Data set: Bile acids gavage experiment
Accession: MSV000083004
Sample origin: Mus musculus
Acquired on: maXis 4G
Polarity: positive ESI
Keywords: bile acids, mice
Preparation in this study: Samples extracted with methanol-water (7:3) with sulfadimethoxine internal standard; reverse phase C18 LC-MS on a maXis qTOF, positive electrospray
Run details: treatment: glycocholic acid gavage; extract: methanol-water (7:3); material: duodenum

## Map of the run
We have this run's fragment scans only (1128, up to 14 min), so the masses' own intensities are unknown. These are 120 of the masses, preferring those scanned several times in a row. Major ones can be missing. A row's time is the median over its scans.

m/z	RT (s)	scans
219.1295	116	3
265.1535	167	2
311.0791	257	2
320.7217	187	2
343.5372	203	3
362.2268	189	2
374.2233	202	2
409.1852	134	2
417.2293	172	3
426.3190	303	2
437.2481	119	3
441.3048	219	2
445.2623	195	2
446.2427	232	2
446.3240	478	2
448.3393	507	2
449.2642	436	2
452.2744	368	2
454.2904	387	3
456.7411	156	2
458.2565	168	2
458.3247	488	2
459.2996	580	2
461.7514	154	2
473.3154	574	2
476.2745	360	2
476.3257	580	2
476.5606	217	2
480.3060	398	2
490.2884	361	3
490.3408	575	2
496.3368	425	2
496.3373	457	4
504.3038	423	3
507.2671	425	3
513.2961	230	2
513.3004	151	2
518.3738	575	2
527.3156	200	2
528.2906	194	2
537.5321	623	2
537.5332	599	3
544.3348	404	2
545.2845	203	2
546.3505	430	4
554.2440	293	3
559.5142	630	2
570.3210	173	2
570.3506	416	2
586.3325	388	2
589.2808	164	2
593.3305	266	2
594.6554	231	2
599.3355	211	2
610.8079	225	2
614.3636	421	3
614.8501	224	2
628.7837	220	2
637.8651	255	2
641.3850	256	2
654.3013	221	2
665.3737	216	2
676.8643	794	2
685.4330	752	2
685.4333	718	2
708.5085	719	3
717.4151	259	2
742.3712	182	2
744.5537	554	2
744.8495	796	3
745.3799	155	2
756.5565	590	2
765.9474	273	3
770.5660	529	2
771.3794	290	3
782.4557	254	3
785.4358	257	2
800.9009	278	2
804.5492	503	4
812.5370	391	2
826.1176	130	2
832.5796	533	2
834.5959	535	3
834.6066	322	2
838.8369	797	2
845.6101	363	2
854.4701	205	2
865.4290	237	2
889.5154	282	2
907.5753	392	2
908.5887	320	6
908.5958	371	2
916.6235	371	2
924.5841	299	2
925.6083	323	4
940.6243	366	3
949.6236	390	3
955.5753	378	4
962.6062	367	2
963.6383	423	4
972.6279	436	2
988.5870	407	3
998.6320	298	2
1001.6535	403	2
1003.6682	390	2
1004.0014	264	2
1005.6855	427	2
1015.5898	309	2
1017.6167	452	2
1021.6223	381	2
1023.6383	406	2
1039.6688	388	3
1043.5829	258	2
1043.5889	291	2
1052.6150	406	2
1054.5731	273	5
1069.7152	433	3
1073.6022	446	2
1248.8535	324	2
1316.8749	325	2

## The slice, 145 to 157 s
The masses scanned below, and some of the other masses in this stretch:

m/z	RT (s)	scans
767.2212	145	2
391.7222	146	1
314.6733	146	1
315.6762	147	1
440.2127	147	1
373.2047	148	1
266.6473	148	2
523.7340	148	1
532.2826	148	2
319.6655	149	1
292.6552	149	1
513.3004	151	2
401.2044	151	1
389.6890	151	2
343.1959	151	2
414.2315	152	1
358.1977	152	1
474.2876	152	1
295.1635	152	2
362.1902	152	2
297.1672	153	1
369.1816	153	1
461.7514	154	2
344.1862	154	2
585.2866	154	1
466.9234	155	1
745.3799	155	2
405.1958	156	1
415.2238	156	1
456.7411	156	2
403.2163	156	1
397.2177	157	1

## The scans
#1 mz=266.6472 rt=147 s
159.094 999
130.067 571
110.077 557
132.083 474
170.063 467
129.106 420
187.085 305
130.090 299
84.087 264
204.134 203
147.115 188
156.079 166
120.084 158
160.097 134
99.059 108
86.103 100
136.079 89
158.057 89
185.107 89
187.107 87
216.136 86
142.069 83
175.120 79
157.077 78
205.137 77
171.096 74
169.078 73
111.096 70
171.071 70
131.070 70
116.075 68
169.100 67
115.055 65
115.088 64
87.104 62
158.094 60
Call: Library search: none. No formula scored well.

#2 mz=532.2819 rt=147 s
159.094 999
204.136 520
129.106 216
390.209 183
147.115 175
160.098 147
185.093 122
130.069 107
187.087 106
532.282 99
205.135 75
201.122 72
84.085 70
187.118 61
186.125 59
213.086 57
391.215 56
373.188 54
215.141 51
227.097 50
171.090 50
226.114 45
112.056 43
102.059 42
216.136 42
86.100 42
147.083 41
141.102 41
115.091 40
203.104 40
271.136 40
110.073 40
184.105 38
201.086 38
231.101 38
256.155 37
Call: Ion formula C25H38N7O6+; adduct and structure open. Some main peaks are unassigned, so the spectrum may be mixed.

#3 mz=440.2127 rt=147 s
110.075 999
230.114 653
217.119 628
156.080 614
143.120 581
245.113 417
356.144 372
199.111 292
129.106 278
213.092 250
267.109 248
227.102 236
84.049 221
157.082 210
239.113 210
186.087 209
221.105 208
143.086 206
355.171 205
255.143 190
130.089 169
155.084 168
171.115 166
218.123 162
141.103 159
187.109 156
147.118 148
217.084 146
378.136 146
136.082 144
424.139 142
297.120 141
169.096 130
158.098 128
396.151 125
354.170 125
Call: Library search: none. No formula scored well. Fragments with one fitting formula: 147.118 C11H15+, 143.086 C11H11+, 141.103 C7H13N2O+.

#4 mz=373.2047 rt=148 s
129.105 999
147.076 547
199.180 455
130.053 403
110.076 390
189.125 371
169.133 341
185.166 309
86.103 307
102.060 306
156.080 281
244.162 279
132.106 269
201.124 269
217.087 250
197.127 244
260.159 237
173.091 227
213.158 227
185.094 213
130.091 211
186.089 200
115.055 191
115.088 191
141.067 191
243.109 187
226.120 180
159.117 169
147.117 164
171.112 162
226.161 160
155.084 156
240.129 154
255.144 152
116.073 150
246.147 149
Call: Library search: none. No formula scored well. Fragments with one fitting formula: 159.117 C12H15+, 147.117 C11H15+.

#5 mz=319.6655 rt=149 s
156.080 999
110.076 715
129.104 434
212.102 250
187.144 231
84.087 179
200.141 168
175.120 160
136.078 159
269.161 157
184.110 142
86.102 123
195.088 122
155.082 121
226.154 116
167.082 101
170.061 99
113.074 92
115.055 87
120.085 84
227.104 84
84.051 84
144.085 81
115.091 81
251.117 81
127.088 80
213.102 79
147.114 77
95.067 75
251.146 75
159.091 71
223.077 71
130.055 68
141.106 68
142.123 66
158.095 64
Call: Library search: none. No formula scored well. Fragments with one fitting formula: 115.055 C9H7+.

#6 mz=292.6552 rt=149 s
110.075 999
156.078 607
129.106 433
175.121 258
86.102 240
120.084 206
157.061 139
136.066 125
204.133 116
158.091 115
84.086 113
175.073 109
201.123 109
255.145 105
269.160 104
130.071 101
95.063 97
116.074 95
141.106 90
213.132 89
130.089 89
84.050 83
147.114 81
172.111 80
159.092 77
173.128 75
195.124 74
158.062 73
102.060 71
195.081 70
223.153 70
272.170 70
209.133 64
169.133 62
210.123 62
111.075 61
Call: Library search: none. No formula scored well.

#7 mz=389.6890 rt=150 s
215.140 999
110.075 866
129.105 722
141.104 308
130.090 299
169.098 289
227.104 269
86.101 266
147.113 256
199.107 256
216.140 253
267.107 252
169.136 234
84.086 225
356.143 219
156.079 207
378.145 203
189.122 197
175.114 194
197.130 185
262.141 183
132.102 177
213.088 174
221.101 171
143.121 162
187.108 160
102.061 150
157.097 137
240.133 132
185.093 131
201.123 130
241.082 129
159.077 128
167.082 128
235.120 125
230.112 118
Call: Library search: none. No formula scored well. Fragments with one fitting formula: 169.098 C8H13N2O2+, 167.082 C8H11N2O2+, 159.077 C6H11N2O3+, 147.113 C6H15N2O2+, 132.102 C6H14NO2+.

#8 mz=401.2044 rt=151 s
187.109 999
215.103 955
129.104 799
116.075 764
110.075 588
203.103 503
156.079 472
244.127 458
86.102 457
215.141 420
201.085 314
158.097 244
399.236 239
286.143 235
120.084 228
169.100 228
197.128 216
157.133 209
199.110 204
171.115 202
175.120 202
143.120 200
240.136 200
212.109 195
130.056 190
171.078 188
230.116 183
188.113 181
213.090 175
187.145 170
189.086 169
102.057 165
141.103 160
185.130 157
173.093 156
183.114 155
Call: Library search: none. No formula scored well. Fragments with one fitting formula: 173.093 C7H13N2O3+, 158.097 C11H12N+, 141.103 C7H13N2O+.

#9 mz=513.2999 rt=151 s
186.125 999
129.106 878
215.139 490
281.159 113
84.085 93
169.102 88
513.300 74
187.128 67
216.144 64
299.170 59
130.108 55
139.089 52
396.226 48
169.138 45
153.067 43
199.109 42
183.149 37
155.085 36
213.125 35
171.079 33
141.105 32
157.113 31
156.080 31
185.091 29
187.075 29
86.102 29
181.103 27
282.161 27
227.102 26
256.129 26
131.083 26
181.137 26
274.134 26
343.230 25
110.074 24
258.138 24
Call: Likely formula C23H40N6O7 ([M+H]+, ion C23H41N6O7+).
Candidates for C23H40N6O7 [M+H]+, with the chance of each: CC(=O)NC(C)C(=O)NCC(=O)NC(CCCCN)C(=O)N1CCCC1C(=O)NC(C(=O)O)C(C)C (in silico): 13%; none of these: 87%
Peaks: 153.067: C7H9N2O2+; 169.102: C13H13+; 186.125: C8H16N3O2+; 199.109: C9H15N2O3+; 215.139: C10H19N2O3+; 396.226: C18H30N5O5+ (C5H11NO2 lost); 513.300: C23H41N6O7+ (precursor)

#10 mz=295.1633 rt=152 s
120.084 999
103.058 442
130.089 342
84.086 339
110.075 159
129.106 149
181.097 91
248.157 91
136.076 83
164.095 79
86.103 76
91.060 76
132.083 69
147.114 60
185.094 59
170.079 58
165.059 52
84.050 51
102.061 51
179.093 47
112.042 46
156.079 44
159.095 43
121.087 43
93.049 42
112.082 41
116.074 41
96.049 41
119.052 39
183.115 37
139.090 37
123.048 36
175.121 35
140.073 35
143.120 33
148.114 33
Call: Likely formula C15H22N2O4 ([M+H]+, ion C15H23N2O4+). Some main peaks are unassigned, so the spectrum may be mixed.

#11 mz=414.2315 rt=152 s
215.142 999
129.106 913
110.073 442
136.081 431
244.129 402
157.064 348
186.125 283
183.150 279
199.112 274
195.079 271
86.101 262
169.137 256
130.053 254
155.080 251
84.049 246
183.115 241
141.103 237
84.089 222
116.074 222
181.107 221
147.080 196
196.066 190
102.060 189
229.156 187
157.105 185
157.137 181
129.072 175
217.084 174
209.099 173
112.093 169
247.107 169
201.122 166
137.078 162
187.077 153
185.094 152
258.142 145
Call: Ion formula probably C18H32N5O6+. A better scan would help confirm this.
Peaks: 130.053: C8H6N2+•; 141.103: C7H13N2O+; 147.080: C10H11O+; 157.064: C9H7N3+•; 183.150: C10H19N2O+; 186.125: C8H16N3O2+; 187.077: C12H11O2+; 195.079: C12H9N3+•; 199.112: C14H15O+; 215.142: C13H17N3+•; 229.156: C11H21N2O3+ (C7H11N3O3 lost); 244.129: C10H18N3O4+ (C8H14N2O2 lost); 258.142: C6H20N5O6+ (C12H12 lost)

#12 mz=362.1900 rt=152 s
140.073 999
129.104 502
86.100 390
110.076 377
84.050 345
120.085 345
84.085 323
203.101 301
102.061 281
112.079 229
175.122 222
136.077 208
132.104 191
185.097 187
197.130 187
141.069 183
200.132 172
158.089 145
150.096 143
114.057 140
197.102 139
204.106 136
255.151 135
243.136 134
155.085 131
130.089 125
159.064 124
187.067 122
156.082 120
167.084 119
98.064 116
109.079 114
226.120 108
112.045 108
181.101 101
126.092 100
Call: Ion formula C15H28N3O7+; adduct and structure open. A better scan would help confirm this. Some main peaks are unassigned, so the spectrum may be mixed.

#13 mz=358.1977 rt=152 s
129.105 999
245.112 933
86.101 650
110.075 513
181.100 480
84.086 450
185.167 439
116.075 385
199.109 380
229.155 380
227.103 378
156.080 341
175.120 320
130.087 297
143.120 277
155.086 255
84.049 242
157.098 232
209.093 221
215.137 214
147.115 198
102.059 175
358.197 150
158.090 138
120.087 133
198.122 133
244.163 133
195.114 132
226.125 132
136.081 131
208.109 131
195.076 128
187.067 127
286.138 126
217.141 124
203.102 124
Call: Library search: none. No formula scored well. Fragments with one fitting formula: 157.098 C7H13N2O2+, 155.086 C12H11+, 130.087 C6H12NO2+.

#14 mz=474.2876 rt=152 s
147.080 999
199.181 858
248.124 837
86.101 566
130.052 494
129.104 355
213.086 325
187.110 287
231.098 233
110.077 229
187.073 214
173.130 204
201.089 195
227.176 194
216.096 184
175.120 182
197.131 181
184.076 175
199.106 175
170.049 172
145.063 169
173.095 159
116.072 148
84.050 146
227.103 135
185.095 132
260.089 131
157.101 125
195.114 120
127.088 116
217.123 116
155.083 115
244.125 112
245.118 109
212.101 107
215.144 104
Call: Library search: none. No formula scored well. Fragments with one fitting formula: 173.130 C8H17N2O2+, 157.101 C12H13+, 155.083 C7H11N2O2+.

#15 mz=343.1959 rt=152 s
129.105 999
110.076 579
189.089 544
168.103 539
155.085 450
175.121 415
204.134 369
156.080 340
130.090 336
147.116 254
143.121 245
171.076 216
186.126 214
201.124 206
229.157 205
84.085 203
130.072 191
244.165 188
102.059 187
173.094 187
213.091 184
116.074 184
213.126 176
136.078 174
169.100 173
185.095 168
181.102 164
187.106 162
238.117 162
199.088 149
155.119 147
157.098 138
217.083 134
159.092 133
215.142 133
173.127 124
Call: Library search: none. No formula scored well. Fragments with one fitting formula: 159.092 C10H11N2+, 155.119 C8H15N2O+.

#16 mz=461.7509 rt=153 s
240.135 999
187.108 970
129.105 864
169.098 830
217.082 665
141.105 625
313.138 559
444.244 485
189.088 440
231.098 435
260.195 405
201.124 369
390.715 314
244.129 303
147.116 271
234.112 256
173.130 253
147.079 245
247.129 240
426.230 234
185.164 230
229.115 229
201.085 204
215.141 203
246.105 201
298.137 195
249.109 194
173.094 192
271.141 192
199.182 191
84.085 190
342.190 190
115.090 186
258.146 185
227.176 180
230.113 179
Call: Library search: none. No formula scored well. Fragments with one fitting formula: 169.098 C8H13N2O2+.

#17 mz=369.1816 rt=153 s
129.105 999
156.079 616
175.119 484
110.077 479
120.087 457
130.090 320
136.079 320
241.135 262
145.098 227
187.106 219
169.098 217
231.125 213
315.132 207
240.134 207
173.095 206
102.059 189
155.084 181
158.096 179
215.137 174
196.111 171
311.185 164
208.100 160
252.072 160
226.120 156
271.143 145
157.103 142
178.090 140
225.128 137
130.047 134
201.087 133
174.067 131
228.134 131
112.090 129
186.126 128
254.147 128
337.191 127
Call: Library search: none. No formula scored well. Fragments with one fitting formula: 169.098 C8H13N2O2+.

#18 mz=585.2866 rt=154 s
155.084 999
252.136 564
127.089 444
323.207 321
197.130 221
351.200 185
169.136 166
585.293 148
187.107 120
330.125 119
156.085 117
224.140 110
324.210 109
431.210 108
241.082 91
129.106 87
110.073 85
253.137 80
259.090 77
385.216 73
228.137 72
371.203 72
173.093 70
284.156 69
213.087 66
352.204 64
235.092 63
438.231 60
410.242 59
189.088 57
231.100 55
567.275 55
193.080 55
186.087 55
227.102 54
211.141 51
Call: Ion formula probably C25H41N6O10+.
Candidates for C25H40N6O10 [M+H]+, with the chance of each: CC(C)C(NC(=O)C1CCCN1C(=O)C1CCCN1C(=O)CN)C(=O)NC(CO)C(=O)NC(CCC(=O)O)C(=O)O (in silico): 18%; none of these: 82%
Peaks: 173.093: C7H13N2O3+; 189.088: C7H13N2O4+; 197.130: C10H17N2O2+; 211.141: C6H19N4O4+; 224.140: C11H18N3O2+; 231.100: C10H11N6O+; 241.082: C10H13N2O5+; 252.136: C12H18N3O3+; 259.090: C5H15N4O8+; 284.156: C8H22N5O6+; 323.207: C15H31O7+; 351.200: C12H27N6O6+; 371.203: C14H31N2O9+; 410.242: C19H32N5O5+ (C6H9NO5 lost); 431.210: C13H31N6O10+ (C12H10 lost); 585.293: C25H41N6O10+ (precursor)

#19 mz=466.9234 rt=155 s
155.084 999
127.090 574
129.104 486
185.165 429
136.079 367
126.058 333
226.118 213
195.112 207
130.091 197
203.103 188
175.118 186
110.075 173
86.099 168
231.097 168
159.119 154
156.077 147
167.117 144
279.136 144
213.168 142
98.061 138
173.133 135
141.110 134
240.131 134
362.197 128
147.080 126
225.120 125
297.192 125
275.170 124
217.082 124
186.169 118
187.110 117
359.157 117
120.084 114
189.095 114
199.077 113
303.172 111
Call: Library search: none. No formula scored well. Fragments with one fitting formula: 173.133 C13H17+, 156.077 C6H10N3O2+.

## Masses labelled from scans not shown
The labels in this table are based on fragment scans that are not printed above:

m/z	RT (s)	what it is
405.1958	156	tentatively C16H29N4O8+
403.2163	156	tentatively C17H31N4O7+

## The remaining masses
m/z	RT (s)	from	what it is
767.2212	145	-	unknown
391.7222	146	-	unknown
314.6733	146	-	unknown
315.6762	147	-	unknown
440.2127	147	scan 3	unknown
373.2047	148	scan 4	unknown
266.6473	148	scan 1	unknown
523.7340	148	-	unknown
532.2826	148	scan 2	probably C25H38N7O6+ (the spectrum may be mixed)
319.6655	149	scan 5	unknown
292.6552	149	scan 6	unknown
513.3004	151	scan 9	probably C23H40N6O7 [M+H]+
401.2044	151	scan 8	unknown
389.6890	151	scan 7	unknown
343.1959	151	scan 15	unknown
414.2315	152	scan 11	tentatively C18H32N5O6+
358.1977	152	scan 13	unknown
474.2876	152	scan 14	unknown
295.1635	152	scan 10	probably C15H22N2O4 [M+H]+ (the spectrum may be mixed)
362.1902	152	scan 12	probably C15H28N3O7+ (the spectrum may be mixed)
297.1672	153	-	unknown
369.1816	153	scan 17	unknown
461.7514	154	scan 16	unknown
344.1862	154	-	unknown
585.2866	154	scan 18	tentatively C25H41N6O10+
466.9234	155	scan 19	unknown
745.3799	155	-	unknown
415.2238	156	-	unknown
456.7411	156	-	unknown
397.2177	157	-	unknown